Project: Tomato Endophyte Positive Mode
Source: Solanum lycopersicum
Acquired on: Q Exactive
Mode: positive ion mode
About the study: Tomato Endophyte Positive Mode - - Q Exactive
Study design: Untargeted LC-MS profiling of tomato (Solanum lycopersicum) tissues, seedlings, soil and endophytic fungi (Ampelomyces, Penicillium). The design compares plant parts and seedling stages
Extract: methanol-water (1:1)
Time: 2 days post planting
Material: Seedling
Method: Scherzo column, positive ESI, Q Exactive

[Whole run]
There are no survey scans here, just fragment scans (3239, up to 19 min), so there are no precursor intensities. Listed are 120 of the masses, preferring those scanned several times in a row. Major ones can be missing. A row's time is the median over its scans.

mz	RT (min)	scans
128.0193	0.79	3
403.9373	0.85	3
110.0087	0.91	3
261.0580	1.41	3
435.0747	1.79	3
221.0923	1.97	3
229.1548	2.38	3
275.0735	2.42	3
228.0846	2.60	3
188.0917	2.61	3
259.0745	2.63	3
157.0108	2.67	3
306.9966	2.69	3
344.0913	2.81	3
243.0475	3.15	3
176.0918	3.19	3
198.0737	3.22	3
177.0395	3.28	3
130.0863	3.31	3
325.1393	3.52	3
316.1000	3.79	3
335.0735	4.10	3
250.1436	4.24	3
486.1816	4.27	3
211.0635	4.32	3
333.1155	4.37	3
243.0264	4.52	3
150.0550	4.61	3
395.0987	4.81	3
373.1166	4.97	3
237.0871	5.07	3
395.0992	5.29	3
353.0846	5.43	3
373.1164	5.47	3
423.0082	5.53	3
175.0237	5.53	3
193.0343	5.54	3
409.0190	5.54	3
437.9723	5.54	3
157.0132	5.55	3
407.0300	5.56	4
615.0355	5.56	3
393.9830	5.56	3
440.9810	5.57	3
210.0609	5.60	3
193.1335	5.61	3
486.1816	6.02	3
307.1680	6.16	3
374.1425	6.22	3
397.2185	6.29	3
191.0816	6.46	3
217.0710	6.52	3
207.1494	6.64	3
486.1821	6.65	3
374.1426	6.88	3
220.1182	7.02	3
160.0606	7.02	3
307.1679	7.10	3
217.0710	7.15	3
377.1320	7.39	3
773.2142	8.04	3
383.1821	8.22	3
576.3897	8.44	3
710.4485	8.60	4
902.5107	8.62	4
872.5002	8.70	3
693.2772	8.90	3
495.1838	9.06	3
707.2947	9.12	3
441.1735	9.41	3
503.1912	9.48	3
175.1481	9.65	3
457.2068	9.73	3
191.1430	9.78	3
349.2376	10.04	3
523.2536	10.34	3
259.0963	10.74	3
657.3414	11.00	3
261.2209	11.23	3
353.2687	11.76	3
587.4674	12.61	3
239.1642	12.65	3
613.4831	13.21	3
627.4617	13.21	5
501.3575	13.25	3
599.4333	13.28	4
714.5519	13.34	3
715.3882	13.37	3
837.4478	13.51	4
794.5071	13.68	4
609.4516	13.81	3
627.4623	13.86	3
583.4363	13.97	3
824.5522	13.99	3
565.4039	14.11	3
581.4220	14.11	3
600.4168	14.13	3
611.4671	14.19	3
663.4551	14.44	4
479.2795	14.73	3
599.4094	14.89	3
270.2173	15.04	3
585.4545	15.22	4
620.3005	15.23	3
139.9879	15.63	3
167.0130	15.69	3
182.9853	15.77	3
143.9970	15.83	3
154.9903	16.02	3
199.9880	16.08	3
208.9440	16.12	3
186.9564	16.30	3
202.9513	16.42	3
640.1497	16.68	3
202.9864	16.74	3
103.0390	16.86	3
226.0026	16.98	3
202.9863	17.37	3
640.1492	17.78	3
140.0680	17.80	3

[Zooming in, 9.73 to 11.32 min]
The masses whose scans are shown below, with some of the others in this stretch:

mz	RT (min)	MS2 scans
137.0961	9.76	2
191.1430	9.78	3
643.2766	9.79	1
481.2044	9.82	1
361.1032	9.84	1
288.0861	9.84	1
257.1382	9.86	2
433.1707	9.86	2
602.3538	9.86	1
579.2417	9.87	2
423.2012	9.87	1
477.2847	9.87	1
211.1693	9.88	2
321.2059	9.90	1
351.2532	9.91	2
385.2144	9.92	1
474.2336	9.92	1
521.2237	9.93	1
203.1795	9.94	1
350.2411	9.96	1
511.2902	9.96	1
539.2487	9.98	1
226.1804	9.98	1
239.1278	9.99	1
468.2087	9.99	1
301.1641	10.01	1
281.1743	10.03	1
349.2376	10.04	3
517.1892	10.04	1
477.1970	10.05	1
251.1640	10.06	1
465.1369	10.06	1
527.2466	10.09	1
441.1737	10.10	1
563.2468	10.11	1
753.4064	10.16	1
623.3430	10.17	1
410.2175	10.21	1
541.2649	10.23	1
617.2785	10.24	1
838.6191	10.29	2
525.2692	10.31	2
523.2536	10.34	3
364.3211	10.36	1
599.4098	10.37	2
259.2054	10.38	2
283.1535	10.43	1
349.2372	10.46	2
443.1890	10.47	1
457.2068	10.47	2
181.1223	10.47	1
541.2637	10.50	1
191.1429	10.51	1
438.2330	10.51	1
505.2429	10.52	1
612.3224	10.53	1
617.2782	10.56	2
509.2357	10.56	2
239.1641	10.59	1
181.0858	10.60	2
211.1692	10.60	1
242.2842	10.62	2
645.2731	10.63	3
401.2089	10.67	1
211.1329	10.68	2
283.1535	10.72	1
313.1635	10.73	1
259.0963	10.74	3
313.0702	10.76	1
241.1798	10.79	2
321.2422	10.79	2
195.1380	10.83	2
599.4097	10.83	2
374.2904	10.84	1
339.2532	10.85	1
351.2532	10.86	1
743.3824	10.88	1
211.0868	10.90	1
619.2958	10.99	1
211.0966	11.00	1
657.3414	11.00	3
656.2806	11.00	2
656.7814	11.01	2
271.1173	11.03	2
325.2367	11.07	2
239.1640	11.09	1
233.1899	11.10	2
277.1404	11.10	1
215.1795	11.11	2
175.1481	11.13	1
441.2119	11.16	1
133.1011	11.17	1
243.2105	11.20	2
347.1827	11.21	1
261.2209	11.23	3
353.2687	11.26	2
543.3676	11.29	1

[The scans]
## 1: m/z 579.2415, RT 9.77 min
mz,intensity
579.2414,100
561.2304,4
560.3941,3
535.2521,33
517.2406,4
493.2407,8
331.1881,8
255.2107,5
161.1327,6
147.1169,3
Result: C27H40NaO12+; most likely C27H40O12 as [M+Na]+. No structure assigned. (p = 0.92).
Fragment ions:
- 147.1169 = C11H15+
- 161.1327 = C12H17+
- 255.2107 = C19H27+
- 331.1881 = C18H28NaO4+
- 493.2407 = C24H38NaO9+ (loss of C3H2O3)
- 517.2406 = C26H38NaO9+ (loss of CH2O3)
- 535.2521 = C26H40NaO10+ (loss of CO2)
- 561.2304 = C27H38NaO11+ (loss of H2O)
- 579.2414 = C27H40NaO12+ (precursor)

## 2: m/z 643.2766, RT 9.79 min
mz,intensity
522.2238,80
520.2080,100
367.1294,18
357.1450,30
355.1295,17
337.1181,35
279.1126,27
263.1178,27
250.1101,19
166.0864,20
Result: C35H39N4O8+; most likely C35H38N4O8 as [M+H]+. No structure assigned. (p = 0.95). Likely class: Tetrapyrroles and derivatives.
Fragment ions:
- 166.0864 = C9H12NO2+
- 250.1101 = C16H14N2O+•
- 263.1178 = C17H15N2O+
- 279.1126 = C17H15N2O2+
- 337.1181 = C19H17N2O4+
- 355.1295 = C19H19N2O5+
- 357.1450 = C19H21N2O5+
- 367.1294 = C20H19N2O5+
- 520.2080 = C28H30N3O7+
- 522.2238 = C28H32N3O7+

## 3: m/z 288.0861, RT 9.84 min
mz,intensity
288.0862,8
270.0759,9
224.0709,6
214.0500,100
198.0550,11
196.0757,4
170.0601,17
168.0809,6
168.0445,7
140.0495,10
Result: Ion formula probably C15H14NO5+. (p = 0.59).
Fragment ions:
- 140.0495 = C10H6N+
- 168.0445 = C11H6NO+
- 168.0809 = C12H10N+
- 170.0601 = C11H8NO+
- 196.0757 = C13H10NO+ (loss of C2H4O4)
- 198.0550 = C12H8NO2+ (loss of C3H6O3)
- 214.0500 = C12H8NO3+ (loss of C3H6O2)
- 224.0709 = C14H10NO2+ (loss of CH2O2 + H2O)
- 270.0759 = C15H12NO4+ (loss of H2O)
- 288.0862 = C15H14NO5+ (precursor)

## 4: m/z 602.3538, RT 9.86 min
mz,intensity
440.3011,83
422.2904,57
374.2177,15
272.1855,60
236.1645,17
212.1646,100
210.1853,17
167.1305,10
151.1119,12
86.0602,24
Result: Ion formula probably C30H52NO11+. (p = 0.78).
Fragment ions:
- 86.0602 = C4H8NO+
- 151.1119 = C10H15O+
- 210.1853 = C13H24NO+
- 212.1646 = C12H22NO2+
- 236.1645 = C14H22NO2+
- 272.1855 = C14H26NO4+
- 374.2177 = C18H32NO7+
- 422.2904 = C24H40NO5+
- 440.3011 = C24H42NO6+

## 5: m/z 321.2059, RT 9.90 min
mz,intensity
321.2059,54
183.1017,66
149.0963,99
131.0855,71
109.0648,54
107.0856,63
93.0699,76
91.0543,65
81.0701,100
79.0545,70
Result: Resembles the [M+H]+ spectrum of FA 18:4;O (m/z 293.2111); the precursor differs by +CO. Likely C19H28O4, observed as [M+H]+. The link is tentative.
Fragment ions:
- 79.0545 = C6H7+
- 81.0701 = C6H9+
- 91.0543 = C7H7+
- 93.0699 = C7H9+
- 107.0856 = C8H11+
- 109.0648 = C7H9O+
- 131.0855 = C10H11+
- 149.0963 = C10H13O+
- 183.1017 = C10H15O3+
- 321.2059 = C19H29O4+ (precursor)

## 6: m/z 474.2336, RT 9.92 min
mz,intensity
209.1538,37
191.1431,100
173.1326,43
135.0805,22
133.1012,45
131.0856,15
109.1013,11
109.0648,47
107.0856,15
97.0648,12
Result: C22H36NO10+; most likely C22H32O10 as [M+NH4]+. No structure assigned. (p = 0.99).
Fragment ions:
- 97.0648 = C6H9O+
- 107.0856 = C8H11+
- 109.0648 = C7H9O+
- 109.1013 = C8H13+
- 131.0856 = C10H11+
- 133.1012 = C10H13+
- 135.0805 = C9H11O+
- 173.1326 = C13H17+
- 191.1431 = C13H19O+
- 209.1538 = C13H21O2+

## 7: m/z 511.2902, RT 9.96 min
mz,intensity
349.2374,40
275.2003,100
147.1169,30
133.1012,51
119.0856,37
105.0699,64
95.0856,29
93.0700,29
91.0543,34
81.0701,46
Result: The ion is C27H43O9+. (p = 0.93).
Fragment ions:
- 81.0701 = C6H9+
- 91.0543 = C7H7+
- 93.0700 = C7H9+
- 95.0856 = C7H11+
- 105.0699 = C8H9+
- 119.0856 = C9H11+
- 133.1012 = C10H13+
- 147.1169 = C11H15+
- 275.2003 = C18H27O2+
- 349.2374 = C21H33O4+

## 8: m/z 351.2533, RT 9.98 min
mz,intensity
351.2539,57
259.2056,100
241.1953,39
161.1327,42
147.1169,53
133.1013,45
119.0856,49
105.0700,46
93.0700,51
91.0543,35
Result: C21H35O4+; most likely C21H34O4 as [M+H]+. No structure assigned. (p = 0.93).
Fragment ions:
- 91.0543 = C7H7+
- 93.0700 = C7H9+
- 105.0700 = C8H9+
- 119.0856 = C9H11+
- 133.1013 = C10H13+
- 147.1169 = C11H15+
- 161.1327 = C12H17+
- 241.1953 = C18H25+
- 259.2056 = C18H27O+ (loss of C3H8O3)
- 351.2539 = C21H35O4+ (precursor)

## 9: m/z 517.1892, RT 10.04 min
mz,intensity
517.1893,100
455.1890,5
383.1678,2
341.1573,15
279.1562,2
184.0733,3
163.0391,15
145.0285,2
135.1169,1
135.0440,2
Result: C21H34NaO13+; most likely C21H34O13 as [M+Na]+. No structure assigned. (p = 0.98).
Fragment ions:
- 135.0440 = C8H7O2+
- 135.1169 = C10H15+
- 145.0285 = C9H5O2+
- 163.0391 = C9H7O3+
- 279.1562 = C14H24NaO4+
- 341.1573 = C15H26NaO7+
- 383.1678 = C17H28NaO8+
- 455.1890 = C20H32NaO10+ (loss of CH2O3)
- 517.1893 = C21H34NaO13+ (precursor)

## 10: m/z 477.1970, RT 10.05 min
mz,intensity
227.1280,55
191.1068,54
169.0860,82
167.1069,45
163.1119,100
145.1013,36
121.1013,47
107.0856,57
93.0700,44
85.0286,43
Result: C21H33O12+; most likely C21H32O12 as [M+H]+. No structure assigned. (p = 0.71).
Fragment ions:
- 85.0286 = C4H5O2+
- 93.0700 = C7H9+
- 107.0856 = C8H11+
- 121.1013 = C9H13+
- 145.1013 = C11H13+
- 163.1119 = C11H15O+
- 167.1069 = C10H15O2+
- 169.0860 = C9H13O3+
- 191.1068 = C12H15O2+
- 227.1280 = C12H19O4+

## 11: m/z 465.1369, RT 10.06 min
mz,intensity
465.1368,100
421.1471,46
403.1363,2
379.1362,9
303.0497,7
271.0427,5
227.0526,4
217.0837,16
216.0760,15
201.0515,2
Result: C20H26NaO11+; most likely C20H26O11 as [M+Na]+. No structure assigned. (p = 0.96).
Fragment ions:
- 201.0515 = C10H10NaO3+
- 216.0760 = C11H13NaO3+•
- 217.0837 = C11H14NaO3+
- 227.0526 = C8H12NaO6+
- 271.0427 = C9H12NaO8+
- 379.1362 = C17H24NaO8+ (loss of C3H2O3)
- 421.1471 = C19H26NaO9+ (loss of CO2)
- 465.1368 = C20H26NaO11+ (precursor)
Chance of each structure for C20H26O11 [M+Na]+:
- CC=Cc1cc(OC)c(OC2OC(COC(=O)CC(=O)O)C(O)C(O)C2O)c(OC)c1 (in silico) 0.18
- something else 0.82

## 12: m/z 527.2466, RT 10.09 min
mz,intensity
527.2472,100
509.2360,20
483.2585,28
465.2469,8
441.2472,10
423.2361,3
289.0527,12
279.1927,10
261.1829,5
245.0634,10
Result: C24H40NaO11+; most likely C24H40O11 as [M+Na]+. No structure assigned. (p = 0.72).
Fragment ions:
- 245.0634 = C8H14NaO7+
- 261.1829 = C15H26NaO2+
- 279.1927 = C15H28NaO3+
- 289.0527 = C9H14NaO9+
- 423.2361 = C21H36NaO7+
- 441.2472 = C21H38NaO8+ (loss of C3H2O3)
- 465.2469 = C23H38NaO8+ (loss of CH2O3)
- 483.2585 = C23H40NaO9+ (loss of CO2)
- 509.2360 = C24H38NaO10+ (loss of H2O)
- 527.2472 = C24H40NaO11+ (precursor)

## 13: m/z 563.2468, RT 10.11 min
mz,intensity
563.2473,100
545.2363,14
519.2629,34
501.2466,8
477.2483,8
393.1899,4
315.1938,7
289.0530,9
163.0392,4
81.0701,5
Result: C27H40NaO11+; most likely C27H40O11 as [M+Na]+. No structure assigned. (p = 0.96).
Fragment ions:
- 81.0701 = C6H9+
- 163.0392 = C9H7O3+
- 289.0530 = C9H14NaO9+
- 315.1938 = C18H28NaO3+
- 477.2483 = C26H37O8+ (loss of CH3NaO3)
- 501.2466 = C26H38NaO8+ (loss of CH2O3)
- 545.2363 = C27H38NaO10+ (loss of H2O)
- 563.2473 = C27H40NaO11+ (precursor)

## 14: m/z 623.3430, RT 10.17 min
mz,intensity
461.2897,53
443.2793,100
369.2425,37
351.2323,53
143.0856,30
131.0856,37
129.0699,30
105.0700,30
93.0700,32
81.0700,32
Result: The ion is C33H51O11+. (p = 0.97).
Fragment ions:
- 81.0700 = C6H9+
- 93.0700 = C7H9+
- 105.0700 = C8H9+
- 129.0699 = C10H9+
- 131.0856 = C10H11+
- 143.0856 = C11H11+
- 351.2323 = C24H31O2+
- 369.2425 = C24H33O3+
- 443.2793 = C27H39O5+
- 461.2897 = C27H41O6+

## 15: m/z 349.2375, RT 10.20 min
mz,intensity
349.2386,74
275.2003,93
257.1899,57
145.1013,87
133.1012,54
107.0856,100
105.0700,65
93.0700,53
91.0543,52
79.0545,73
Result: A weak lead: MG 18:4;O, C21H34O5, [M+H-H2O]+. (p = 0.58).
Fragment ions:
- 79.0545 = C6H7+
- 91.0543 = C7H7+
- 93.0700 = C7H9+
- 105.0700 = C8H9+
- 107.0856 = C8H11+
- 133.1012 = C10H13+
- 145.1013 = C11H13+
- 257.1899 = C18H25O+ (loss of C3H8O3)
- 275.2003 = C18H27O2+ (loss of C3H6O2)
- 349.2386 = C21H33O4+ (precursor)

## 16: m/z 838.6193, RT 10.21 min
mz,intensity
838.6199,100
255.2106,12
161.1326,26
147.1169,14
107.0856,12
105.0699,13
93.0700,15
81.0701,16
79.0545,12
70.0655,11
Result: Low-mass fragments fit 161.1326 C12H17+, 147.1169 C11H15+, 107.0856 C8H11+, 105.0699 C8H9+, 93.0700 C7H9+, 81.0701 C6H9+, 79.0545 C6H7+, 70.0655 C4H8N+. Formula: undetermined. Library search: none.

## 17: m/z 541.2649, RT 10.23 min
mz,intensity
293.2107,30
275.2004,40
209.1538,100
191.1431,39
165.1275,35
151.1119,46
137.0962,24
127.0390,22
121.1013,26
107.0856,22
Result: Ion formula probably C27H41O11+. (p = 0.53).
Fragment ions:
- 107.0856 = C8H11+
- 121.1013 = C9H13+
- 127.0390 = C6H7O3+
- 137.0962 = C9H13O+
- 151.1119 = C10H15O+
- 165.1275 = C11H17O+
- 191.1431 = C13H19O+
- 209.1538 = C13H21O2+
- 275.2004 = C18H27O2+
- 293.2107 = C18H29O3+

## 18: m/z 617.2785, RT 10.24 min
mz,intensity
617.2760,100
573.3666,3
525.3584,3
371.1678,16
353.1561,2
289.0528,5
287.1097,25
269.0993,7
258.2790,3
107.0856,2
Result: C27H46NaO14+; most likely C27H46O14 as [M+Na]+. No structure assigned. (p = 0.97). Likely class: Saccharolipids.
Fragment ions:
- 107.0856 = C8H11+
- 269.0993 = C11H18NaO6+
- 287.1097 = C11H20NaO7+
- 289.0528 = C9H14NaO9+
- 353.1561 = C16H26NaO7+
- 371.1678 = C16H28NaO8+
- 617.2760 = C27H46NaO14+ (precursor)

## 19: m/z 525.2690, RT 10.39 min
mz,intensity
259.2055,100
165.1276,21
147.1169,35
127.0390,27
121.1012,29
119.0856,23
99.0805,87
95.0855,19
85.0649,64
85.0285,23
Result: The ion is C27H41O10+. (p = 0.96).
Fragment ions:
- 85.0285 = C4H5O2+
- 85.0649 = C5H9O+
- 95.0855 = C7H11+
- 99.0805 = C6H11O+
- 119.0856 = C9H11+
- 121.1012 = C9H13+
- 127.0390 = C6H7O3+
- 147.1169 = C11H15+
- 165.1276 = C11H17O+
- 259.2055 = C18H27O+

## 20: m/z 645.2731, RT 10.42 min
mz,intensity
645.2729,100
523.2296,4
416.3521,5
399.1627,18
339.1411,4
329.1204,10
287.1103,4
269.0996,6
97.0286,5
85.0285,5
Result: Low-mass fragments fit 97.0286 C5H5O2+, 85.0285 C4H5O2+. Formula: undetermined. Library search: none.

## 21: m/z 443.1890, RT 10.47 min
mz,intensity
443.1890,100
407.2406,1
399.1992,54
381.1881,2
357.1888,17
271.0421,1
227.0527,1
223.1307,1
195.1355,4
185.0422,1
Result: C19H32NaO10+; most likely C19H32O10 as [M+Na]+. No structure assigned. (p = 0.99).
Fragment ions:
- 195.1355 = C10H20NaO2+
- 357.1888 = C16H30NaO7+ (loss of C3H2O3)
- 399.1992 = C18H32NaO8+ (loss of CO2)
- 443.1890 = C19H32NaO10+ (precursor)

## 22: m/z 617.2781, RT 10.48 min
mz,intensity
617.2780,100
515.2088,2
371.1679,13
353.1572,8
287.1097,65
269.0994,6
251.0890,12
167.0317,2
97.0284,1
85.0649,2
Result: [M+Na]+ of C27H46O14; a weak lead is CC(C)CC(=O)OC1C(CO)OC(OC2(CO)OC(CO)C(O)C2O)C(OC(=O)CC(C)C)C1OC(=O)CC(C)C or something close to it. (p = 0.50). Likely class: Saccharolipids.
Fragment ions:
- 251.0890 = C11H16NaO5+
- 269.0994 = C11H18NaO6+
- 287.1097 = C11H20NaO7+
- 353.1572 = C16H26NaO7+
- 371.1679 = C16H28NaO8+
- 617.2780 = C27H46NaO14+ (precursor)

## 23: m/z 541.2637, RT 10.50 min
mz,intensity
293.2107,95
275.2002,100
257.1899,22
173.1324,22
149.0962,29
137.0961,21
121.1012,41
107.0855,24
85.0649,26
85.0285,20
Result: The ion is C27H41O11+. (p = 0.91).
Fragment ions:
- 85.0285 = C4H5O2+
- 85.0649 = C5H9O+
- 107.0855 = C8H11+
- 121.1012 = C9H13+
- 137.0961 = C9H13O+
- 149.0962 = C10H13O+
- 173.1324 = C13H17+
- 257.1899 = C18H25O+
- 275.2002 = C18H27O2+
- 293.2107 = C18H29O3+

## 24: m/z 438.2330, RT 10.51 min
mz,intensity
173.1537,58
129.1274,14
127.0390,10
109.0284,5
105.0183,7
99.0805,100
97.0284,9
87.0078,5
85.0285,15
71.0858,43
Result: Comes out with scan 21, and together they fit one molecule, C19H32O10, as [M+Na]+ there and [M+NH4]+ here. So this ion is probably C19H36NO10+.
Fragment ions:
- 71.0858 = C5H11+
- 85.0285 = C4H5O2+
- 87.0078 = C3H3O3+
- 97.0284 = C5H5O2+
- 99.0805 = C6H11O+
- 105.0183 = C3H5O4+
- 109.0284 = C6H5O2+
- 127.0390 = C6H7O3+
- 129.1274 = C8H17O+
- 173.1537 = C10H21O2+

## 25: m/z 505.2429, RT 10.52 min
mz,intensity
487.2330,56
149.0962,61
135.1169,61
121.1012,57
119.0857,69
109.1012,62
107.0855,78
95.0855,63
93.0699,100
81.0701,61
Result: The ion is C27H37O9+. (p = 0.93).
Fragment ions:
- 81.0701 = C6H9+
- 93.0699 = C7H9+
- 95.0855 = C7H11+
- 107.0855 = C8H11+
- 109.1012 = C8H13+
- 119.0857 = C9H11+
- 121.1012 = C9H13+
- 135.1169 = C10H15+
- 149.0962 = C10H13O+
- 487.2330 = C27H35O8+ (loss of H2O)

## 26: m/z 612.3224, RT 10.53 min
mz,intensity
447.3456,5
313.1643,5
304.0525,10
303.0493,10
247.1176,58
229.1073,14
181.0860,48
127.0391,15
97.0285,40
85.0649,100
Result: Elutes with scan 22, and the two masses fit one molecule, C27H46O14, as [M+Na]+ there and [M+NH4]+ here. So this ion is probably C27H50NO14+.
Fragment ions:
- 85.0649 = C5H9O+
- 97.0285 = C5H5O2+
- 127.0391 = C6H7O3+
- 181.0860 = C10H13O3+
- 229.1073 = C11H17O5+
- 247.1176 = C11H19O6+
- 303.0493 = C15H11O7+
- 313.1643 = C16H25O6+

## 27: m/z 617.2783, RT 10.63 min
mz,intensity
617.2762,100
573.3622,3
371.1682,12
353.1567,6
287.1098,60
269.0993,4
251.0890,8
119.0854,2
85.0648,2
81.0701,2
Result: C27H46NaO14+; most likely C27H46O14 as [M+Na]+. No structure assigned. (p = 0.97). Likely class: Saccharolipids.
Fragment ions:
- 251.0890 = C11H16NaO5+
- 269.0993 = C11H18NaO6+
- 287.1098 = C11H20NaO7+
- 353.1567 = C16H26NaO7+
- 371.1682 = C16H28NaO8+
- 617.2762 = C27H46NaO14+ (precursor)

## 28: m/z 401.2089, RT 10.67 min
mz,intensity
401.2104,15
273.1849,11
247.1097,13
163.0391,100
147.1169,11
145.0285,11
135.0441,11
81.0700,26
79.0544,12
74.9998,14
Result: Low-mass fragments fit 147.1169 C11H15+, 81.0700 C6H9+, 79.0544 C6H7+. Ranked ion formulas (unconfirmed): C20H34O6P+, score 0.34. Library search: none.

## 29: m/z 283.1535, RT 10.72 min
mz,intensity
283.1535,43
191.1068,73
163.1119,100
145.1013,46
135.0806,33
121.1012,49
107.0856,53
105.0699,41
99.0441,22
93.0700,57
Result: C15H23O5+; most likely C15H22O5 as [M+H]+. No structure assigned. (p = 0.75).
Fragment ions:
- 93.0700 = C7H9+
- 99.0441 = C5H7O2+
- 105.0699 = C8H9+
- 107.0856 = C8H11+
- 121.1012 = C9H13+
- 135.0806 = C9H11O+
- 145.1013 = C11H13+
- 163.1119 = C11H15O+
- 191.1068 = C12H15O2+ (loss of C3H8O3)
- 283.1535 = C15H23O5+ (precursor)

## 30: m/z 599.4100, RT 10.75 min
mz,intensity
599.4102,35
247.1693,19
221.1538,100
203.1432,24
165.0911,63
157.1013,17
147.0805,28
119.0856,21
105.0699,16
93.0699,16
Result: Ion formula probably C40H55O4+. (p = 0.81).
Fragment ions:
- 93.0699 = C7H9+
- 105.0699 = C8H9+
- 119.0856 = C9H11+
- 147.0805 = C10H11O+
- 157.1013 = C12H13+
- 165.0911 = C10H13O2+
- 203.1432 = C14H19O+
- 221.1538 = C14H21O2+
- 247.1693 = C16H23O2+
- 599.4102 = C40H55O4+ (precursor)

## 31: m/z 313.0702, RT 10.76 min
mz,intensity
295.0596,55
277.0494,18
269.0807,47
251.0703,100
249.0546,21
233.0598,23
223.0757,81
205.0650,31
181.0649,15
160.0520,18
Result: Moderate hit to 4-(3,4-dihydroxyphenyl)-6,7-dihydroxynaphthalene-2-carboxylic acid, O=C(O)c1cc(-c2ccc(O)c(O)c2)c2cc(O)c(O)cc2c1; C17H12O6 as [M+H]+. The formula is firmer than the structure.
Fragment ions:
- 160.0520 = C10H8O2+•
- 181.0649 = C13H9O+
- 205.0650 = C15H9O+
- 223.0757 = C15H11O2+ (loss of C2H2O4)
- 233.0598 = C16H9O2+ (loss of CH4O4)
- 249.0546 = C16H9O3+ (loss of CH2O2 + H2O)
- 251.0703 = C16H11O3+ (loss of CH2O3)
- 269.0807 = C16H13O4+ (loss of CO2)
- 277.0494 = C17H9O4+ (loss of 2 H2O)
- 295.0596 = C17H11O5+ (loss of H2O)

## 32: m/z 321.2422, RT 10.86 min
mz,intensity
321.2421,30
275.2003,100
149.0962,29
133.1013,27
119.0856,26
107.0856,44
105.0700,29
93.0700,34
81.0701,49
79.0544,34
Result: A weak lead: FA 18:4;O ethyl ester, C20H32O3, [M+H]+. (p = 0.69).
Fragment ions:
- 79.0544 = C6H7+
- 81.0701 = C6H9+
- 93.0700 = C7H9+
- 105.0700 = C8H9+
- 107.0856 = C8H11+
- 119.0856 = C9H11+
- 133.1013 = C10H13+
- 149.0962 = C10H13O+
- 275.2003 = C18H27O2+ (loss of C2H6O)
- 321.2421 = C20H33O3+ (precursor)

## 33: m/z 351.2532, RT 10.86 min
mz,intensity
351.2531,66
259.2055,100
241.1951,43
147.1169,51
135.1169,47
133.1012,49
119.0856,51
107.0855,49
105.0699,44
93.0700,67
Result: C21H35O4+; most likely C21H34O4 as [M+H]+. No structure assigned. (p = 0.93).
Fragment ions:
- 93.0700 = C7H9+
- 105.0699 = C8H9+
- 107.0855 = C8H11+
- 119.0856 = C9H11+
- 133.1012 = C10H13+
- 135.1169 = C10H15+
- 147.1169 = C11H15+
- 241.1951 = C18H25+
- 259.2055 = C18H27O+ (loss of C3H8O3)
- 351.2531 = C21H35O4+ (precursor)

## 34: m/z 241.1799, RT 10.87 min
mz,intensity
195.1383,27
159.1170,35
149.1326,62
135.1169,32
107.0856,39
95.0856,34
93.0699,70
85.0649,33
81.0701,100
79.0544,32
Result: A weak lead: FA 12:2;O ethyl ester, C14H24O3, [M+H]+. (p = 0.58).
Fragment ions:
- 79.0544 = C6H7+
- 81.0701 = C6H9+
- 85.0649 = C5H9O+
- 93.0699 = C7H9+
- 95.0856 = C7H11+
- 107.0856 = C8H11+
- 135.1169 = C10H15+
- 149.1326 = C11H17+ (loss of C3H8O3)
- 159.1170 = C12H15+
- 195.1383 = C12H19O2+ (loss of C2H6O)

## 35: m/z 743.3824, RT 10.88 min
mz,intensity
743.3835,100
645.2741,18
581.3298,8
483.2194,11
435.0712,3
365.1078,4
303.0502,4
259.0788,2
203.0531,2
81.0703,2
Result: Precursor loses C6H10O5 to 581.3298. Low-mass fragments fit 81.0703 C6H9+. Ranked ion formulas (unconfirmed): C35H60NaO15+, score 0.23. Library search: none.

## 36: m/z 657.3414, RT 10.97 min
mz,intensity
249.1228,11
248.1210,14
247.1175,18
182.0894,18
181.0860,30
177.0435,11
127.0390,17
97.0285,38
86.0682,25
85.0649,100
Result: Low-mass fragments fit 127.0390 C6H7O3+, 97.0285 C5H5O2+, 85.0649 C5H9O+. Formula: undetermined. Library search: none.

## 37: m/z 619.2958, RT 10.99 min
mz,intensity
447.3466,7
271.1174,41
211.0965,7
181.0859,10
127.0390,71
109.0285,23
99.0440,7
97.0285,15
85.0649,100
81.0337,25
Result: The ion is C29H47O14+. (p = 0.99).
Fragment ions:
- 81.0337 = C5H5O+
- 85.0649 = C5H9O+
- 97.0285 = C5H5O2+
- 99.0440 = C5H7O2+
- 109.0285 = C6H5O2+
- 127.0390 = C6H7O3+
- 181.0859 = C10H13O3+
- 211.0965 = C11H15O4+
- 271.1174 = C13H19O6+

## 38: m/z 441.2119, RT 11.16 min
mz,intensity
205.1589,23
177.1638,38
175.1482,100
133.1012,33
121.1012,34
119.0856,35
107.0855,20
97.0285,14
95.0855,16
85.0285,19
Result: The ion is C22H33O9+. (p = 0.97).
Fragment ions:
- 85.0285 = C4H5O2+
- 95.0855 = C7H11+
- 97.0285 = C5H5O2+
- 107.0855 = C8H11+
- 119.0856 = C9H11+
- 121.1012 = C9H13+
- 133.1012 = C10H13+
- 175.1482 = C13H19+
- 177.1638 = C13H21+
- 205.1589 = C14H21O+

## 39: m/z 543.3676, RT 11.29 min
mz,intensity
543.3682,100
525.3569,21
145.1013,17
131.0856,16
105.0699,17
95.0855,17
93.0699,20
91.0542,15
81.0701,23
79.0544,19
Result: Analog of 3-O-Acetyl-16alpha-hydroxytrametenolic acid (CC(=O)OC1CCC2(C)C3=C(CCC2C1(C)C)C1(C)CC(O)C(C(CCC=C(C)C)C(=O)O)C1(C)CC3); mass difference +27.9949, +CO. Ion C33H51O6+, neutral C33H50O6. The link is tentative.
Fragment ions:
- 79.0544 = C6H7+
- 81.0701 = C6H9+
- 91.0542 = C7H7+
- 93.0699 = C7H9+
- 95.0855 = C7H11+
- 105.0699 = C8H9+
- 131.0856 = C10H11+
- 145.1013 = C11H13+
- 543.3682 = C33H51O6+ (precursor)

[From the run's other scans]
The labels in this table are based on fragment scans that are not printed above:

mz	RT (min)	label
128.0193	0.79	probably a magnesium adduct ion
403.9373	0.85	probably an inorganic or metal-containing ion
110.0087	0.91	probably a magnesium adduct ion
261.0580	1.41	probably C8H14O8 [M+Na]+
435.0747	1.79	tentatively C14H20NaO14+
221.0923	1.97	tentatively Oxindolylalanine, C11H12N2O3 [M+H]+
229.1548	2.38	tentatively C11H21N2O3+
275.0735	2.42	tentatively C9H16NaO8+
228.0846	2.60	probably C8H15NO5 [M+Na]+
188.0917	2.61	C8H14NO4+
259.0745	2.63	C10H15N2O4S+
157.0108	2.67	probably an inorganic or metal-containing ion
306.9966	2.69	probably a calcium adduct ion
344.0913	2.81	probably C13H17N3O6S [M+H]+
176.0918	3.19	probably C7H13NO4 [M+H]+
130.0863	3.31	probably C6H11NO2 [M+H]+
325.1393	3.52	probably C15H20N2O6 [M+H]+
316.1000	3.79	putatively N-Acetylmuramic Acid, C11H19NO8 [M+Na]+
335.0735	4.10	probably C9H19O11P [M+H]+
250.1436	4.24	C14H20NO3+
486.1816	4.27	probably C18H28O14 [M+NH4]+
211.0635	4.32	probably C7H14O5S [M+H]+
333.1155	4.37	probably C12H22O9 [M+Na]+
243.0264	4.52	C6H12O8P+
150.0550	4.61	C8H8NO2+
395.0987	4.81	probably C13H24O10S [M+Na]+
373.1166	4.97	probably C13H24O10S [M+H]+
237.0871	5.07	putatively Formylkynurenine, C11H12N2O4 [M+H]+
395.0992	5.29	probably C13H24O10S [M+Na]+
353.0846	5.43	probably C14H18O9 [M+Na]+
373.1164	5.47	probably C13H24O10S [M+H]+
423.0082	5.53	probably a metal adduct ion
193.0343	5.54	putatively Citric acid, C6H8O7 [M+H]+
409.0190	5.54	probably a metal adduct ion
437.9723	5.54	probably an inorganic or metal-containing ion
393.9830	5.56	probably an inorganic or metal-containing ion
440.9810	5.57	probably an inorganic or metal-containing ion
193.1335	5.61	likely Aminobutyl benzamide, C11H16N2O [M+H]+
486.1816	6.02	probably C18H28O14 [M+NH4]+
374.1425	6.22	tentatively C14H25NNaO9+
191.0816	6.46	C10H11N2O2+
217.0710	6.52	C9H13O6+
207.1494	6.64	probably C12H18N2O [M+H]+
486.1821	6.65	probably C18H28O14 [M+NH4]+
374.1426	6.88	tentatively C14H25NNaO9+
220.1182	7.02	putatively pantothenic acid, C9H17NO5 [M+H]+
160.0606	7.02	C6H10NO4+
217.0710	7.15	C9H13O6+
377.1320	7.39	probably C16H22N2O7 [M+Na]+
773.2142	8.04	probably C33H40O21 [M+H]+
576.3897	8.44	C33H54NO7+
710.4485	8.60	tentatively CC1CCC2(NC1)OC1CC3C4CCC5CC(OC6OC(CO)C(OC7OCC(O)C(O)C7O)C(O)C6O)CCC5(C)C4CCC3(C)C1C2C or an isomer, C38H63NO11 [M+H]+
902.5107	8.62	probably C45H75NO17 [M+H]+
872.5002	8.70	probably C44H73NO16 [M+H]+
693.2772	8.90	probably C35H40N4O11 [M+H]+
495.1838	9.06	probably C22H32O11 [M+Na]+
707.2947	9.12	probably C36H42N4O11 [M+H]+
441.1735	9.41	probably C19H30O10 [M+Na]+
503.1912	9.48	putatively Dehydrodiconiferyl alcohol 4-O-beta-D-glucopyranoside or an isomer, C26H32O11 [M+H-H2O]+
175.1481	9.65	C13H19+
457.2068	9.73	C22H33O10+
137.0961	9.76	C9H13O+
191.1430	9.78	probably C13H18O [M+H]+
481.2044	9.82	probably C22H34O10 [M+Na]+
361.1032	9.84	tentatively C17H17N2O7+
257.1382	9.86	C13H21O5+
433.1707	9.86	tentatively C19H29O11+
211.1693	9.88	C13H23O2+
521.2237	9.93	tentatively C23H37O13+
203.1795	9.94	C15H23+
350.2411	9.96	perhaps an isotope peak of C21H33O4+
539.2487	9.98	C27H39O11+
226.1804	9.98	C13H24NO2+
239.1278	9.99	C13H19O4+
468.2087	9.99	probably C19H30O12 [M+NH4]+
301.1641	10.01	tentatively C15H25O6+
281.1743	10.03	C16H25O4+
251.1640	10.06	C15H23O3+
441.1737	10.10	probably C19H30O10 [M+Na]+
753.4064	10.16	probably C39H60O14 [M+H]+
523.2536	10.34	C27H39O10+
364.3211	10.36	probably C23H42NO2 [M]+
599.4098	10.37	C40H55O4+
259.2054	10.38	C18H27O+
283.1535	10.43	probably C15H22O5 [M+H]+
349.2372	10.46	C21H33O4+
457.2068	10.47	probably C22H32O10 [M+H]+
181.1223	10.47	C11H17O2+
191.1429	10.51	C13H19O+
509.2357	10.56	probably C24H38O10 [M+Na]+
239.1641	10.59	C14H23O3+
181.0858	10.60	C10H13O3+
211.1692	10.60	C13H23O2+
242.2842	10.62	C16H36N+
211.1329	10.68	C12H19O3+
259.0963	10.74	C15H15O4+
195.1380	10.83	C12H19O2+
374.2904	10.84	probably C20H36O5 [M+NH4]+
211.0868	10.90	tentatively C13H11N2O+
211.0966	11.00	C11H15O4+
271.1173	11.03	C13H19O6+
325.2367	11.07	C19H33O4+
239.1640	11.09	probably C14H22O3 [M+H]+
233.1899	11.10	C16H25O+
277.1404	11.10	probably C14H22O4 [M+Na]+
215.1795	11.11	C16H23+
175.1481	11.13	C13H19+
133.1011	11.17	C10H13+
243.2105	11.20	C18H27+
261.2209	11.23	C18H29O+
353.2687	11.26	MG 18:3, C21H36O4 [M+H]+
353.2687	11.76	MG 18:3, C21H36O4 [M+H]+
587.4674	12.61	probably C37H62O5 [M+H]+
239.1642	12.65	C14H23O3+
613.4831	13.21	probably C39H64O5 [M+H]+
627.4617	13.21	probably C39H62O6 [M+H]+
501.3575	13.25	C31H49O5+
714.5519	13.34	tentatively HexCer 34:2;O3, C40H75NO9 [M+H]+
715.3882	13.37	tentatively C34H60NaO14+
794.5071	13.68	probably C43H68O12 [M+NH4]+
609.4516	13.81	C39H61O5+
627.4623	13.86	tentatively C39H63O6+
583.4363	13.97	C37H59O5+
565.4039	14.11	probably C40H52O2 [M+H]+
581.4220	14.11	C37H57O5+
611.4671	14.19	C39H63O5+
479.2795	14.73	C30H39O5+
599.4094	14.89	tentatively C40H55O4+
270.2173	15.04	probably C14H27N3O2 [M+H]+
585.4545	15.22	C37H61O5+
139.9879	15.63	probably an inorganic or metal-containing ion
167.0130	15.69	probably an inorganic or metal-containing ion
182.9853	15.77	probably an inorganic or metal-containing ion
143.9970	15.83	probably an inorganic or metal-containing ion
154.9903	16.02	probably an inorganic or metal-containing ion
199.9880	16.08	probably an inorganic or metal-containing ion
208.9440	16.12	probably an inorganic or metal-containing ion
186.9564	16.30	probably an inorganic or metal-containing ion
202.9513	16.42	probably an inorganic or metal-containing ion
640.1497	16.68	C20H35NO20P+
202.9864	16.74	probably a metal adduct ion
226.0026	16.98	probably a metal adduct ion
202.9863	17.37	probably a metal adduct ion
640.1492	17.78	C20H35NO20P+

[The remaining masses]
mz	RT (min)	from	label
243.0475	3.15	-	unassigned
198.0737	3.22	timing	probably [M+Na]+ of the molecule that gives 176.0918 (C7H13NO4)
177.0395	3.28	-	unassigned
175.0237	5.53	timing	probably [M+H-H2O]+ of the molecule that gives 193.0343 (putatively Citric acid)
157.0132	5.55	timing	probably [M+H-2H2O]+ of the molecule that gives 193.0343 (putatively Citric acid)
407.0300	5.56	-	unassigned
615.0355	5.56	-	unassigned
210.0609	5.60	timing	probably [M+NH4]+ of the molecule that gives 193.0343 (putatively Citric acid)
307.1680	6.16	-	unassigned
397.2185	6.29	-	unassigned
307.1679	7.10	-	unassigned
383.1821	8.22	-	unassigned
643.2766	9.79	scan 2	probably C35H38N4O8 [M+H]+
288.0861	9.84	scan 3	tentatively C15H14NO5+
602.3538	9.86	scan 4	tentatively C30H52NO11+
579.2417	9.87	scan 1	probably C27H40O12 [M+Na]+
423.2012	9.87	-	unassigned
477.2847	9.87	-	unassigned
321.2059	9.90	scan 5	probably C19H28O4 [M+H]+
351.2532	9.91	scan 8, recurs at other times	probably C21H34O4 [M+H]+ (perhaps background, or a peak's tail)
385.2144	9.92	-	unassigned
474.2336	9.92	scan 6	probably C22H32O10 [M+NH4]+
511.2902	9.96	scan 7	C27H43O9+
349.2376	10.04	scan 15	tentatively MG 18:4;O, C21H34O5 [M+H-H2O]+
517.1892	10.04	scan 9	probably C21H34O13 [M+Na]+
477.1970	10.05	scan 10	probably C21H32O12 [M+H]+
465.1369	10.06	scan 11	probably C20H26O11 [M+Na]+
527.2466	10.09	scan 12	probably C24H40O11 [M+Na]+
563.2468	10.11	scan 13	probably C27H40O11 [M+Na]+
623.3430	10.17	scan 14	C33H51O11+
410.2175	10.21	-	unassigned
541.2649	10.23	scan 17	tentatively C27H41O11+
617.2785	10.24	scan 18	probably C27H46O14 [M+Na]+
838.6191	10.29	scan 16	unassigned
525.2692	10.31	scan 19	C27H41O10+
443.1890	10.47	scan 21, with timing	probably [M+Na]+ of the molecule that gives 438.2330 (C19H32O10)
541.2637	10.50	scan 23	C27H41O11+
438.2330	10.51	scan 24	probably C19H32O10 [M+NH4]+
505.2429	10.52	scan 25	C27H37O9+
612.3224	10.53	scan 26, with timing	probably [M+NH4]+ of the molecule that gives 617.2782 (C27H46O14)
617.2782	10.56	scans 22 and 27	tentatively CC(C)CC(=O)OC1C(CO)OC(OC2(CO)OC(CO)C(O)C2O)C(OC(=O)CC(C)C)C1OC(=O)CC(C)C or an isomer, C27H46O14 [M+Na]+
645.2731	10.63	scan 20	unassigned
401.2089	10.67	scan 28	unassigned
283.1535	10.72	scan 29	probably C15H22O5 [M+H]+
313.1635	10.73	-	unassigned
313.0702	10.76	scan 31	tentatively 4-(3,4-dihydroxyphenyl)-6,7-dihydroxynaphthalene-2-carboxylic acid or an isomer, C17H12O6 [M+H]+
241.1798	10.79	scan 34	tentatively FA 12:2;O ethyl ester, C14H24O3 [M+H]+
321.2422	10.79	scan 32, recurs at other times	tentatively FA 18:4;O ethyl ester, C20H32O3 [M+H]+ (perhaps background, or a peak's tail)
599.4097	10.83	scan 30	tentatively C40H55O4+
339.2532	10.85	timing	probably [M+H-H2O]+ of the molecule that gives 374.2904 (C20H36O5)
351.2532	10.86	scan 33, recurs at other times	probably C21H34O4 [M+H]+ (perhaps background, or a peak's tail)
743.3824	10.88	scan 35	unassigned
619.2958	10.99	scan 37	C29H47O14+
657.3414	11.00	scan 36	unassigned
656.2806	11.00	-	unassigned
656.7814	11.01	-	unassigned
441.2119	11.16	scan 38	C22H33O9+
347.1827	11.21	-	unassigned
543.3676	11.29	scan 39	C33H51O6+
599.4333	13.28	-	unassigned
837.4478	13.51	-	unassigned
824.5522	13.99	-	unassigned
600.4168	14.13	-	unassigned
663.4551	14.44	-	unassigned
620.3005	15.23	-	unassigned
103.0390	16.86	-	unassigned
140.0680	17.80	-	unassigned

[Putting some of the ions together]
- At 3.19 min, 2 masses probably come from one molecule, C7H13NO4: 176.0918 [M+H]+ and 198.0737 [M+Na]+.
- At 5.54 min, 4 masses probably come from one molecule, putatively Citric acid (C6H8O7): 193.0343 [M+H]+, 210.0609 [M+NH4]+, 175.0237 [M+H-H2O]+ and 157.0132 [M+H-2H2O]+.
- At 10.51 min, 2 masses probably come from one molecule, C19H32O10: 438.2330 [M+NH4]+ and 443.1890 [M+Na]+.
- At 10.56 min, 2 masses probably come from one molecule, tentatively CC(C)CC(=O)OC1C(CO)OC(OC2(CO)OC(CO)C(O)C2O)C(OC(=O)CC(C)C)C1OC(=O)CC(C)C or an isomer (C27H46O14): 617.2782 [M+Na]+ and 612.3224 [M+NH4]+.
- At 10.84 min, 2 masses probably come from one molecule, C20H36O5: 374.2904 [M+NH4]+ and 339.2532 [M+H-H2O]+.